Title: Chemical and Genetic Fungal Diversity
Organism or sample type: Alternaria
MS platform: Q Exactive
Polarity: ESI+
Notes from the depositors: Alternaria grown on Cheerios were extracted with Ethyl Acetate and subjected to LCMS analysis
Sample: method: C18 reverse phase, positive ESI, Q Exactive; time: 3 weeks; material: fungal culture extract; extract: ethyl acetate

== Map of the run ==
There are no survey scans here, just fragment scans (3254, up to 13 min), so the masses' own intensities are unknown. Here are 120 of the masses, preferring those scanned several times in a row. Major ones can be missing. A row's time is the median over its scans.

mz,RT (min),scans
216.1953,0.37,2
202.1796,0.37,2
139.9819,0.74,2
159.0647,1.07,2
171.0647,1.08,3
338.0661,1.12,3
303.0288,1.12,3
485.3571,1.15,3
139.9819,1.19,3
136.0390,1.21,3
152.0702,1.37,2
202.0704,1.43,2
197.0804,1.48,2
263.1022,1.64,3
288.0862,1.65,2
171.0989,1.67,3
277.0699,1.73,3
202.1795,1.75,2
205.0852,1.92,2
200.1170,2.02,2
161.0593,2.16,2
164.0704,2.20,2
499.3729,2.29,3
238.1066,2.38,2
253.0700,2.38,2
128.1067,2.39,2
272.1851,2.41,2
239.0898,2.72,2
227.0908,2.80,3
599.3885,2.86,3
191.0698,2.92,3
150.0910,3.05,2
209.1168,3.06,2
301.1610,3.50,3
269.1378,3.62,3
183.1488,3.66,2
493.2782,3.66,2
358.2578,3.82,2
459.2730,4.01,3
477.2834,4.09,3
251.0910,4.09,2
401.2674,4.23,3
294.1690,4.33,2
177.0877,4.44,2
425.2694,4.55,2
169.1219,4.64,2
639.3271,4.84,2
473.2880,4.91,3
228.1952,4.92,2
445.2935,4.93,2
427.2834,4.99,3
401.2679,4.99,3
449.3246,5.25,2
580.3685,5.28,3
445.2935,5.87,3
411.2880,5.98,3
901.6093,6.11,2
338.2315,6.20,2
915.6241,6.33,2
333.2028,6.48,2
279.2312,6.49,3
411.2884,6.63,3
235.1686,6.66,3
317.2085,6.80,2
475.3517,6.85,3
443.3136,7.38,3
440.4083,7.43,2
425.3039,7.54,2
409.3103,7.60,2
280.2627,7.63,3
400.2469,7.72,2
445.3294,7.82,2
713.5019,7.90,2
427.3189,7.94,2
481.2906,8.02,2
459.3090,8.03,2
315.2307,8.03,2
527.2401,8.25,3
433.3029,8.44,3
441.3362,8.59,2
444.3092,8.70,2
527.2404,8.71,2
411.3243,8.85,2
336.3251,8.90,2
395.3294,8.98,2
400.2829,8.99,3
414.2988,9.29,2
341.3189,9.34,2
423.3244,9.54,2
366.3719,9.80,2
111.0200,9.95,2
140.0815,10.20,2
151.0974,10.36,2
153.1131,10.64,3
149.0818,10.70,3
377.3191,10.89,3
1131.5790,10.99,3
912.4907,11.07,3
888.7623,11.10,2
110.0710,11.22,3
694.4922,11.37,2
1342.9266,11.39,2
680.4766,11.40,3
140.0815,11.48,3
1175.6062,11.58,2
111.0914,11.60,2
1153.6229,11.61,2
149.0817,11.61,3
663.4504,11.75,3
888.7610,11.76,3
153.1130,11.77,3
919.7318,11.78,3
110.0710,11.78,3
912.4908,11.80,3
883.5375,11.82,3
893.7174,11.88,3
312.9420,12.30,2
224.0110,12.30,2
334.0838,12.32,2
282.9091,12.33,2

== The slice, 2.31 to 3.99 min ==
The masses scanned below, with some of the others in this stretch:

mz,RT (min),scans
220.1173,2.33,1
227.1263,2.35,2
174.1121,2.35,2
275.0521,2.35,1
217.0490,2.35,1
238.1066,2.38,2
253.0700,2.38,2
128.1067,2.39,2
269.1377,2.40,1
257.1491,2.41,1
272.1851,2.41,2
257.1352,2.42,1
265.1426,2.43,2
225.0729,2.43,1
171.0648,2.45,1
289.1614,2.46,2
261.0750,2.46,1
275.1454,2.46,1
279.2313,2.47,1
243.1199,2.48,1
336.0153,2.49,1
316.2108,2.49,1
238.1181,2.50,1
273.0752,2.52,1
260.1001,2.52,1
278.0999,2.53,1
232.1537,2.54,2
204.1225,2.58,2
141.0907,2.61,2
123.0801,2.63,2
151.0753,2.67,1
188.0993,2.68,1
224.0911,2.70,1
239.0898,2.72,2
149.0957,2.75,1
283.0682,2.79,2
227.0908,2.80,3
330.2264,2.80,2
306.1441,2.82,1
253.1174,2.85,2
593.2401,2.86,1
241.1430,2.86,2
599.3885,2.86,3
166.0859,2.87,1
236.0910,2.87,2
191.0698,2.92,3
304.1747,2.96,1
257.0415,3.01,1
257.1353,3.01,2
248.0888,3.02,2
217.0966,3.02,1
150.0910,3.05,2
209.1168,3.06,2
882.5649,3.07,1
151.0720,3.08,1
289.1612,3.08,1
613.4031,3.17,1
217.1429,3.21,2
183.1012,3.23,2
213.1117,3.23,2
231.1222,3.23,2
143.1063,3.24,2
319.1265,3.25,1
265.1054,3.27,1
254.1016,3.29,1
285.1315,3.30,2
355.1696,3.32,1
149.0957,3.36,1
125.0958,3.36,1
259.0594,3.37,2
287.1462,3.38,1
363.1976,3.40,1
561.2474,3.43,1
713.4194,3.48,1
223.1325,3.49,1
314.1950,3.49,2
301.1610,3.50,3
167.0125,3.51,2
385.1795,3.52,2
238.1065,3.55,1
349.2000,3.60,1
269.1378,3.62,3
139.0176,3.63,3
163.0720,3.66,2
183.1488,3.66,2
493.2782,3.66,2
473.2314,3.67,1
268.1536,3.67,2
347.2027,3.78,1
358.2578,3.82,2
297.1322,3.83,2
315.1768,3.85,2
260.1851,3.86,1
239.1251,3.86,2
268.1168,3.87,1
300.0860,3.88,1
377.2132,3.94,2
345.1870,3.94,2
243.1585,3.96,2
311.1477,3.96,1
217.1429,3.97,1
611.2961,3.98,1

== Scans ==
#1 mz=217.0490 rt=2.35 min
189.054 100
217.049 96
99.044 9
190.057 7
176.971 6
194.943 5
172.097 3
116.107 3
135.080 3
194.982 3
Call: Tentative composition C12H9O4+. Confidence 0.63.
Peak assignments:
- m/z 189.054 C11H9O3+ loss of CO
- m/z 217.049 C12H9O4+ (precursor)

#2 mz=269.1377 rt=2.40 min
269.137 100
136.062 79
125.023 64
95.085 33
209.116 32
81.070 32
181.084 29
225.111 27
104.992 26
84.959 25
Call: Likely formula C14H20O5 ([M+H]+, ion C14H21O5+). This scan alone may not settle the call. Confidence 0.90.
Ranked candidates for C14H20O5 [M+H]+:
- COc1cc(C(C)=CC(C)(O)C(C)O)oc(=O)c1C, p=0.19
- COc1cc(C(C)(O)C=C(C)C(C)O)oc(=O)c1C, p=0.04
- none of these, p=0.77
Peak assignments:
- m/z 81.070 C6H9+ loss of C8H12O5
- m/z 95.085 C7H11+ loss of C7H10O5
- m/z 125.023 C6H5O3+ loss of C8H16O2
- m/z 209.116 C12H17O3+ loss of C2H4O2
- m/z 225.111 C12H17O4+ loss of C2H4O
- m/z 269.137 C14H21O5+ (precursor)

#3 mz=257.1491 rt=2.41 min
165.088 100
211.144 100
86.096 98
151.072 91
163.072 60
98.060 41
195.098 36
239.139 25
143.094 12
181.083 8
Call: Likely formula C12H20N2O4 ([M+H]+, ion C12H21N2O4+).

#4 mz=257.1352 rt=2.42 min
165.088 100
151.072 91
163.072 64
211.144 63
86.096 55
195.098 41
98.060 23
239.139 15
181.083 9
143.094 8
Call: Fragments with one fitting formula: 98.060 C5H8NO+, 86.096 C5H12N+.

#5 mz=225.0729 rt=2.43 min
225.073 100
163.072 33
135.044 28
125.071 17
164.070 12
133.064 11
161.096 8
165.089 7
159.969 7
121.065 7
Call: Tentative composition C9H14NaO5+. This scan alone may not settle the call.

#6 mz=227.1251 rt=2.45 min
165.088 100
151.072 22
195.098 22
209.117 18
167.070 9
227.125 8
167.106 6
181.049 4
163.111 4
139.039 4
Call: Tentative composition C10H20NaO4+. This spectrum alone may not be enough to confirm it. Confidence 0.56.
Peak assignments:
- m/z 151.072 C7H12NaO2+ loss of C3H8O2
- m/z 165.088 C8H14NaO2+ loss of C2H6O2
- m/z 167.106 C10H15O2+
- m/z 195.098 C9H16NaO3+ loss of CH4O
- m/z 227.125 C10H20NaO4+ (precursor)

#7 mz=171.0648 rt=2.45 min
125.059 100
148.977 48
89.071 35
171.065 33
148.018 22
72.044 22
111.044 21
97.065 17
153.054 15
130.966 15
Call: Likely formula C8H10O4 ([M+H]+, ion C8H11O4+).

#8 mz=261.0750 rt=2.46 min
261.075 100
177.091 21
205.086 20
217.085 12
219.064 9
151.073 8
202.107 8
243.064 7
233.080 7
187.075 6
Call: Neutral losses: H2O to 243.064, CO to 233.080, C2H2O to 219.064, CO2 to 217.085. Candidate ion formulas, none certain: C14H13O5+ 0.92. The first would be C14H12O5 as [M+H]+. Under C14H13O5+: peaks explained: 243.064 C14H11O4+, 233.080 C13H13O4+, 219.064 C12H11O4+, 217.085 C13H13O3+, 205.086 C12H13O3+, 187.075 C12H11O2+, 177.091 C11H13O2+.

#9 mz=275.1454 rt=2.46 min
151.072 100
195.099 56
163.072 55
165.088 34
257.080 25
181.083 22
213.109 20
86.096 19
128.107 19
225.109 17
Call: Tentative composition C9H19N6O4+. Confidence 0.61.
Ranked candidates for C9H18N6O4 [M+H]+:
- COCN(CO)c1nc(N)nc(N(CO)COC)n1 (in silico), p=0.09
- COCN(COC)c1nc(N)nc(N(CO)CO)n1, p=0.07
- COCNc1nc(NCOC)nc(N(CO)CO)n1, p=0.04
- none of these, p=0.80
Peak assignments:
- m/z 86.096 C5H12N+ loss of C4H7N5O4
- m/z 163.072 C6H7N6+
- m/z 165.088 C6H9N6+
- m/z 181.083 C6H9N6O+
- m/z 195.099 C7H11N6O+
- m/z 213.109 C7H13N6O2+ loss of C2H6O2
- m/z 225.109 C8H13N6O2+

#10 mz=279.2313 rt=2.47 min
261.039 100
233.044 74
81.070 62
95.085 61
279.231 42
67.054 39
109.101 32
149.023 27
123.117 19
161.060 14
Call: Composition C18H31O2+; not identified further. Confidence 0.99. Class: Fatty Acyls.
Peak assignments:
- m/z 67.054 C5H7+
- m/z 81.070 C6H9+ loss of C12H22O2
- m/z 95.085 C7H11+ loss of C11H20O2
- m/z 109.101 C8H13+ loss of C10H18O2
- m/z 123.117 C9H15+ loss of C9H16O2
- m/z 279.231 C18H31O2+ (precursor)

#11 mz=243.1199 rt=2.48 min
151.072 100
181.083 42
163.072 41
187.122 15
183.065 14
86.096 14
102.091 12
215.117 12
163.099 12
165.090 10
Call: Fragments with one fitting formula: 102.091 C5H12NO+, 86.096 C5H12N+.

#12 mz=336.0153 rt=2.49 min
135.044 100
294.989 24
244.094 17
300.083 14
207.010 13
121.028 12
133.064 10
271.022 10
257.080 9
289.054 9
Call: Reads as calcium adduct ion (CaC10H15NO7Cl+). Confidence 0.52.

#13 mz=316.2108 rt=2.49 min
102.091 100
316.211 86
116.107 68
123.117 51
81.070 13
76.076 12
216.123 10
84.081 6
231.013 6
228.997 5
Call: Tentatively COC(=O)CCC(=O)OCCN1C(C)(C)CC(O)CC1(C)C or a related isomer (C16H29NO5, [M+H]+). Confidence 0.52. Class: Fatty Acyls.
Ranked candidates for C16H29NO5 [M+H]+:
- COC(=O)CCC(=O)OCCN1C(C)(C)CC(O)CC1(C)C, p=0.21
- C=C(CC(=O)OC)OOCCN1C(C)(C)CC(O)CC1(C)C, p=0.06
- COC(=O)CCC(=O)OCCN1C(C)(C)CCC(O)C1(C)C, p=0.05
- COC(=O)CCC(=O)OC1CC(C)(C)N(CCO)C(C)(C)C1 (in silico), p=0.03
- none of these, p=0.65
Peak assignments:
- m/z 76.076 C3H10NO+
- m/z 81.070 C6H9+
- m/z 84.081 C5H10N+
- m/z 102.091 C5H12NO+
- m/z 116.107 C6H14NO+
- m/z 123.117 C9H15+ loss of C7H15NO5
- m/z 216.123 C10H18NO4+ loss of C6H12O
- m/z 316.211 C16H30NO5+ (precursor)

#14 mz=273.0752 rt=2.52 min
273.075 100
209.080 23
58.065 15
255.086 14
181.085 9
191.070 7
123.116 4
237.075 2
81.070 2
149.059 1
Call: Likely formula C15H12O5 ([M+H]+, ion C15H13O5+).

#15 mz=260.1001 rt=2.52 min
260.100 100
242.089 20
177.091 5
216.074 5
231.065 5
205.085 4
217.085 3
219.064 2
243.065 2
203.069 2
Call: Neutral losses: H2O to 242.089. Candidate ion formulas, none certain: C6H19N3O6P+ 0.17; C11H15N3NaO3+ 0.14.

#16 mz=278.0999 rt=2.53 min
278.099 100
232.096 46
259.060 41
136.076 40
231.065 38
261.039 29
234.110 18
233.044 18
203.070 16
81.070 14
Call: Tentative composition C12H17NNaO5+. This scan alone may not settle the call.

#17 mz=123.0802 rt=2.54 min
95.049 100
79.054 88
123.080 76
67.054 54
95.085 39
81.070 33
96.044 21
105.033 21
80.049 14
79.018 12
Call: Likely formula C8H10O ([M+H]+, ion C8H11O+). Confidence 0.84.
Peak assignments:
- m/z 67.054 C5H7+ loss of C3H4O
- m/z 79.018 C5H3O+ loss of C3H8
- m/z 79.054 C6H7+ loss of C2H4O
- m/z 81.070 C6H9+ loss of C2H2O
- m/z 95.049 C6H7O+ loss of C2H4
- m/z 95.085 C7H11+ loss of CO
- m/z 123.080 C8H11O+ (precursor)

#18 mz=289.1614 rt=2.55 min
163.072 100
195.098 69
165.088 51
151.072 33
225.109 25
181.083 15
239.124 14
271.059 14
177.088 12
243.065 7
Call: Tentative composition C10H21N6O4+.

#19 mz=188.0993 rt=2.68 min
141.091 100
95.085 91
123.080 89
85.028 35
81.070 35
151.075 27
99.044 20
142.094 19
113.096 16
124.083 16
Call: Likely formula C9H14O4 ([M+H]+, ion C9H15O4+). What was isolated is the M+1 isotope of that ion. Confidence 0.81.

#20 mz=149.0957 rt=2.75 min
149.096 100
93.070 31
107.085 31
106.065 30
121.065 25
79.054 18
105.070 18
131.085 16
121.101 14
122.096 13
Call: Neutral losses: H2O to 131.085, CO to 121.101, C2H4 to 121.065, C2H2O to 107.085. Fragments with one fitting formula: 131.085 C10H11+, 121.101 C9H13+, 121.065 C8H9O+, 107.085 C8H11+, 106.065 C7H8N+, 105.070 C8H9+, 93.070 C7H9+, 79.054 C6H7+.

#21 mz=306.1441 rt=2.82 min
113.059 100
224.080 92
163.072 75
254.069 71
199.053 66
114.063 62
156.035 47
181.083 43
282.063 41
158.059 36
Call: Fragments with one fitting formula: 113.059 C6H9O2+.

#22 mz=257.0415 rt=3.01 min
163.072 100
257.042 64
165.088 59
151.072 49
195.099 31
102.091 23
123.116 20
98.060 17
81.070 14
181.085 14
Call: Tentative composition C12H10NaO5+. This ion alone may not settle the call. Much of the strong signal is not assigned to this ion.

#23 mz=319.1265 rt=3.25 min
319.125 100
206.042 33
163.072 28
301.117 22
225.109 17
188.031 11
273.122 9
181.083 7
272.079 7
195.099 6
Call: Tentative composition C14H20N2NaO5+. Confidence 0.61.
Peak assignments:
- m/z 163.072 C8H12NaO2+ loss of C6H8N2O3
- m/z 181.083 C8H14NaO3+ loss of C6H6N2O2
- m/z 188.031 C8H7NNaO3+ loss of C6H13NO2
- m/z 195.099 C9H16NaO3+ loss of C5H4N2O2
- m/z 206.042 C8H9NNaO4+ loss of C6H11NO
- m/z 225.109 C10H18NaO4+ loss of C4H2N2O
- m/z 319.125 C14H20N2NaO5+ (precursor)

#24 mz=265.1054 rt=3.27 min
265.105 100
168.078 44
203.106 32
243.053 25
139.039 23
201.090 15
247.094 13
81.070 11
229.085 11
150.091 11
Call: Likely formula C14H16O5 ([M+H]+, ion C14H17O5+). This scan alone may not settle the call. Confidence 0.80.
Ranked candidates for C14H16O5 [M+H]+:
- Infectopyrone, COc1cc(C(C)=CC(C)=CC(=O)O)oc(=O)c1C, p=0.19
- COc1cc(C(C)C2OC(=O)C=C2C)oc(=O)c1C, p=0.07
- none of these, p=0.74
Peak assignments:
- m/z 81.070 C6H9+ loss of C8H8O5
- m/z 139.039 C7H7O3+ loss of C7H10O2
- m/z 168.078 C9H12O3+•
- m/z 201.090 C13H13O2+ loss of CH2O2 + H2O
- m/z 203.106 C13H15O2+ loss of CH2O3
- m/z 229.085 C14H13O3+ loss of 2 H2O
- m/z 265.105 C14H17O5+ (precursor)

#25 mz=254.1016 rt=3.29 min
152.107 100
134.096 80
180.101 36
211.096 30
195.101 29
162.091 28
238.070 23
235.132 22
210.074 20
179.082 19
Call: Neutral losses: HNCO to 211.096, C2H2O3 to 180.101. Candidate ion formulas, none certain: C12H16NO5+ 0.62. The first would be C12H15NO5 as [M+H]+. Under C12H16NO5+: assigned product ions: 238.070 C11H12NO5+, 211.096 C11H15O4+, 195.101 C11H15O3+, 180.101 C10H14NO2+, 162.091 C10H12NO+, 152.107 C9H14NO+, 134.096 C9H12N+.

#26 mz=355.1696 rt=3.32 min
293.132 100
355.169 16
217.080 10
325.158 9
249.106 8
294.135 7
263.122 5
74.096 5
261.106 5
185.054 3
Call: Tentative composition C12H24N6NaO5+. Confidence 0.67.
Ranked candidates for C12H24N6O5 [M+Na]+:
- COCN(COC)c1nc(NCO)nc(N(COC)COC)n1, p=0.20
- COCNc1nc(N(CO)COC)nc(N(COC)COC)n1, p=0.15
- none of these, p=0.65
Peak assignments:
- m/z 74.096 C4H12N+
- m/z 217.080 C6H11N5O4+•
- m/z 249.106 C8H14N6NaO2+ loss of C4H10O3
- m/z 263.122 C9H16N6NaO2+ loss of C3H8O3
- m/z 293.132 C10H18N6NaO3+ loss of C2H6O2
- m/z 325.158 C11H22N6NaO4+ loss of CH2O
- m/z 355.169 C12H24N6NaO5+ (precursor)

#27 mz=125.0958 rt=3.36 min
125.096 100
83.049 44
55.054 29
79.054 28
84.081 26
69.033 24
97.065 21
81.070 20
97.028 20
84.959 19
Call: Neutral losses: C2H4 to 97.065, C3H6 to 83.049, C2H6O to 79.054, C4H8 to 69.033. Fragments with one fitting formula: 97.065 C6H9O+, 84.081 C5H10N+, 83.049 C5H7O+, 81.070 C6H9+, 79.054 C6H7+, 69.033 C4H5O+, 55.054 C4H7+.

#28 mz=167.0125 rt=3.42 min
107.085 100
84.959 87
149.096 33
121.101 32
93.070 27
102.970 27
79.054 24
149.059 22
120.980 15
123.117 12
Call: Likely inorganic or metal-containing ion. This scan alone may not settle the call. Confidence 0.78.

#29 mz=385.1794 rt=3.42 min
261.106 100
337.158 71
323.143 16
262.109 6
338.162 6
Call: Tentative composition C13H26N6NaO6+. Confidence 0.67.
Ranked candidates for C13H26N6O6 [M+Na]+:
- COCN(COC)c1nc(N(CO)CO)nc(N(COC)COC)n1, p=0.32
- COCN(CO)c1nc(N(CO)COC)nc(N(COC)COC)n1, p=0.12
- none of these, p=0.56
Peak assignments:
- m/z 323.143 C11H20N6NaO4+ loss of C2H6O2
- m/z 337.158 C12H22N6NaO4+ loss of CH4O2

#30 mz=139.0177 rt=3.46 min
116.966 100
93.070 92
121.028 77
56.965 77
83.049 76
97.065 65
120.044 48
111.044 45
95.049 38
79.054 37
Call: No annotation.

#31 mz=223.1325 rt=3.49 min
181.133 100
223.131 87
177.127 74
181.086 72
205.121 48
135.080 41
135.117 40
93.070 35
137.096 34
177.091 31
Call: Composition C13H19O3+; not identified further. Confidence 0.99.
Peak assignments:
- m/z 93.070 C7H9+ loss of C6H10O3
- m/z 135.080 C9H11O+ loss of C4H8O2
- m/z 135.117 C10H15+ loss of C3H4O3
- m/z 137.096 C9H13O+ loss of C4H6O2
- m/z 177.091 C11H13O2+ loss of C2H6O
- m/z 177.127 C12H17O+ loss of CH2O2
- m/z 181.086 C10H13O3+ loss of C3H6
- m/z 205.121 C13H17O2+ loss of H2O
- m/z 223.131 C13H19O3+ (precursor)

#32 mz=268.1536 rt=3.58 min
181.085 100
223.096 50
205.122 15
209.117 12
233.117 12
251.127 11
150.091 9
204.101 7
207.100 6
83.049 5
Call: Likely formula C14H18O4 ([M+NH4]+, ion C14H22NO4+). Confidence 0.72.
Peak assignments:
- m/z 83.049 C5H7O+ loss of C9H15NO3
- m/z 150.091 C9H12NO+ loss of C5H10O3
- m/z 181.085 C10H13O3+ loss of C4H9NO
- m/z 204.101 C12H14NO2+
- m/z 205.122 C13H17O2+ loss of CH5NO2
- m/z 209.117 C12H17O3+ loss of C2H5NO
- m/z 223.096 C12H15O4+ loss of C2H7N
- m/z 233.117 C14H17O3+ loss of H2O + NH3
- m/z 251.127 C14H19O4+ loss of NH3

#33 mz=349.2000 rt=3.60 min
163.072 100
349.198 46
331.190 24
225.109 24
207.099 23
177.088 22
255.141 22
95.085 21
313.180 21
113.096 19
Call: Likely formula C20H28O5 ([M+H]+, ion C20H29O5+).

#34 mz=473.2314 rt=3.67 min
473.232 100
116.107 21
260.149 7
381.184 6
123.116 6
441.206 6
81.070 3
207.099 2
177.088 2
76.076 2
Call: Neutral losses: CH4O to 441.206. Fragments with one fitting formula: 123.116 C9H15+, 116.107 C6H14NO+, 81.070 C6H9+, 76.076 C3H10NO+.

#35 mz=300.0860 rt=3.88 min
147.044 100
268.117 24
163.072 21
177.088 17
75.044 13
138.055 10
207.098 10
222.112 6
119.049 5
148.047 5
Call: Tentatively Avenanthramide A, O=C(C=Cc1ccc(O)cc1)Nc1ccc(O)cc1C(=O)O or a related isomer (C16H13NO5, [M+H]+). Confidence 0.69. Class: Cinnamic acids and derivatives.
Ranked candidates for C16H13NO5 [M+H]+:
- Avenanthramide A, O=C(C=Cc1ccc(O)cc1)Nc1ccc(O)cc1C(=O)O, p=0.34
- O=C(C=Cc1ccc(O)cc1)Nc1cc(O)ccc1C(=O)O, p=0.04
- none of these, p=0.62
Peak assignments:
- m/z 75.044 C3H7O2+
- m/z 119.049 C8H7O+ loss of C8H7NO4
- m/z 138.055 C7H8NO2+ loss of C9H6O3
- m/z 147.044 C9H7O2+ loss of C7H7NO3

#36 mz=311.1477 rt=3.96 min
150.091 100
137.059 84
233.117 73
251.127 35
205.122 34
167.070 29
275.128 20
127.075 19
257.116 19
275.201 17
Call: Composition C16H23O6+; not identified further. Confidence 1.00.
Peak assignments:
- m/z 127.075 C7H11O2+ loss of C9H12O4
- m/z 137.059 C8H9O2+ loss of C8H14O4
- m/z 167.070 C9H11O3+ loss of C7H12O3
- m/z 205.122 C13H17O2+ loss of C3H6O4
- m/z 233.117 C14H17O3+ loss of C2H6O3
- m/z 251.127 C14H19O4+ loss of C2H4O2
- m/z 257.116 C16H17O3+ loss of 3 H2O
- m/z 275.128 C16H19O4+ loss of 2 H2O

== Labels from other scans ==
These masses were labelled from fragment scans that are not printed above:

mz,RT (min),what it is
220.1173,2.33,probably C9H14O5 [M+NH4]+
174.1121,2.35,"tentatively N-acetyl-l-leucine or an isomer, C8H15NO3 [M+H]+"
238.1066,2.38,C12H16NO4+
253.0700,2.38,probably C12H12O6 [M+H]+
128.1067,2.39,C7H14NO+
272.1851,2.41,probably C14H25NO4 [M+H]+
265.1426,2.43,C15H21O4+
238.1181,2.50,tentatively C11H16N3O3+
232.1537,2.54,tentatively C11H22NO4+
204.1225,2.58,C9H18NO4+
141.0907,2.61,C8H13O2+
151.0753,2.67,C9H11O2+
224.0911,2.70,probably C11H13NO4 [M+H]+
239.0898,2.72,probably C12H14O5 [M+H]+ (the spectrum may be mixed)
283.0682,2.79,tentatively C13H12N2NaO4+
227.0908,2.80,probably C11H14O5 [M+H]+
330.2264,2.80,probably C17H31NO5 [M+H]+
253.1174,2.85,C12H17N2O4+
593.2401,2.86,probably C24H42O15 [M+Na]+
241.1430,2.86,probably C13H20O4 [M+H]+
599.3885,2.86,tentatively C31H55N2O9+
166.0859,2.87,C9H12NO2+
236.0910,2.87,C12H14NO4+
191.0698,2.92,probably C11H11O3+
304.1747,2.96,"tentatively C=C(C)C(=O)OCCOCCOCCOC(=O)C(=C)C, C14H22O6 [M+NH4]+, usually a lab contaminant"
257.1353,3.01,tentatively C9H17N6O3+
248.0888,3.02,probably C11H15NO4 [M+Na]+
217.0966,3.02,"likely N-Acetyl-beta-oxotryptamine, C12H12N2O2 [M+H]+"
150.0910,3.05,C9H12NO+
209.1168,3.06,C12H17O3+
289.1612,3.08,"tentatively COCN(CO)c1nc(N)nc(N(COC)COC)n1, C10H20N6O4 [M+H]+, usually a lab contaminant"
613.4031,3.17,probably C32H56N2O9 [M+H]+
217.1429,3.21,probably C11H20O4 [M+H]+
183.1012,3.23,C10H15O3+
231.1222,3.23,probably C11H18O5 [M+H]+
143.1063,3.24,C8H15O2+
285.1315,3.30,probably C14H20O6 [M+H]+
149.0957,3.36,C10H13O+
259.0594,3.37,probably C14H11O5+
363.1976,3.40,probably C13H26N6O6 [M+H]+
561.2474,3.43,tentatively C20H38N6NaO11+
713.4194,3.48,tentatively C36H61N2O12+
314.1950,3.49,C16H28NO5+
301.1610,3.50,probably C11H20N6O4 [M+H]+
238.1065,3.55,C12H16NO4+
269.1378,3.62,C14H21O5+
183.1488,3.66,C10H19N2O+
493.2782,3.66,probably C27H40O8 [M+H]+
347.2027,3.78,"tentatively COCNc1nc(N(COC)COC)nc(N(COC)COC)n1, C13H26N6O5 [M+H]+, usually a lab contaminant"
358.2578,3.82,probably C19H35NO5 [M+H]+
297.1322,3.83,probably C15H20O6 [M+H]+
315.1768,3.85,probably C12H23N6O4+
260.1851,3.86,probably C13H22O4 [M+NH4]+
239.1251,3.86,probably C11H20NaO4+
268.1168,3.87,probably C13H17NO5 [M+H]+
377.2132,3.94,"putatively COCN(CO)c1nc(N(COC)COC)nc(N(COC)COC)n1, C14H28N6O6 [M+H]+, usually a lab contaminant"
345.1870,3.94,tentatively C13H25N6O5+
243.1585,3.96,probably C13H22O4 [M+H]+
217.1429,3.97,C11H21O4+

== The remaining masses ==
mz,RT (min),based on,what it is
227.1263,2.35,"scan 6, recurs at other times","tentatively C10H20NaO4+ (perhaps background, or a peak's tail)"
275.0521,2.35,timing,probably [M+Na]+ of the molecule that gives 253.0700 (C12H12O6)
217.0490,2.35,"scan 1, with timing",probably [M+H-2H2O]+ of the molecule that gives 253.0700 (C12H12O6)
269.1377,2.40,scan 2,probably C14H20O5 [M+H]+
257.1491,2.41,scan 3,probably C12H20N2O4 [M+H]+
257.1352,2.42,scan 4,unassigned
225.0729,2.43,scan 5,tentatively C9H14NaO5+
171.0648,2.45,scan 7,probably C8H10O4 [M+H]+
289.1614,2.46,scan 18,tentatively C10H21N6O4+
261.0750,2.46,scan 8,unassigned
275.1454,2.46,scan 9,tentatively C9H19N6O4+
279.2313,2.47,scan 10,C18H31O2+
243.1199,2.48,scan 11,unassigned
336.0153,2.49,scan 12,probably a calcium adduct ion
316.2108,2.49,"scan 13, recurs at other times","tentatively COC(=O)CCC(=O)OCCN1C(C)(C)CC(O)CC1(C)C or an isomer, C16H29NO5 [M+H]+, usually a lab contaminant (perhaps background, or a peak's tail)"
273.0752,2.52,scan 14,probably C15H12O5 [M+H]+
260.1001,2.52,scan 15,unassigned
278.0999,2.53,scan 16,tentatively C12H17NNaO5+
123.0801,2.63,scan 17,probably C8H10O [M+H]+
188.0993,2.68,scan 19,perhaps an isotope peak of C9H15O4+
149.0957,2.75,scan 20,unassigned
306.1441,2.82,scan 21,unassigned
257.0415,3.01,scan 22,tentatively C12H10NaO5+ (the spectrum may be mixed)
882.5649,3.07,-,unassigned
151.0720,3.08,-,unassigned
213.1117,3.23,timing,probably [M+H-H2O]+ of the molecule that gives 231.1222 (C11H18O5)
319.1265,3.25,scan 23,tentatively C14H20N2NaO5+
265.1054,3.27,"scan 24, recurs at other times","probably C14H16O5 [M+H]+ (perhaps background, or a peak's tail)"
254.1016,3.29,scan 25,unassigned
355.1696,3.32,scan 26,tentatively C12H24N6NaO5+
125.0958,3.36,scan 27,unassigned
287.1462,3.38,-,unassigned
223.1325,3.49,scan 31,C13H19O3+
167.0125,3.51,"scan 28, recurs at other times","probably an inorganic or metal-containing ion (perhaps background, or a peak's tail)"
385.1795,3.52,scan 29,tentatively C13H26N6NaO6+
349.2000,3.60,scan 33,probably C20H28O5 [M+H]+
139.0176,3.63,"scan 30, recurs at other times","unassigned (perhaps background, or a peak's tail)"
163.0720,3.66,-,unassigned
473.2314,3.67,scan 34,unassigned
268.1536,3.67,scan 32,probably C14H18O4 [M+NH4]+
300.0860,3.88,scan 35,"tentatively Avenanthramide A or an isomer, C16H13NO5 [M+H]+"
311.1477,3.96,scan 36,C16H23O6+
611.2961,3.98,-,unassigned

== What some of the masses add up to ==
- At 2.38 min, 3 masses probably come from one molecule, C12H12O6: 253.0700 [M+H]+, 275.0521 [M+Na]+ and 217.0490 [M+H-2H2O]+.
- At 3.23 min, 2 masses probably come from one molecule, C11H18O5: 231.1222 [M+H]+ and 213.1117 [M+H-H2O]+.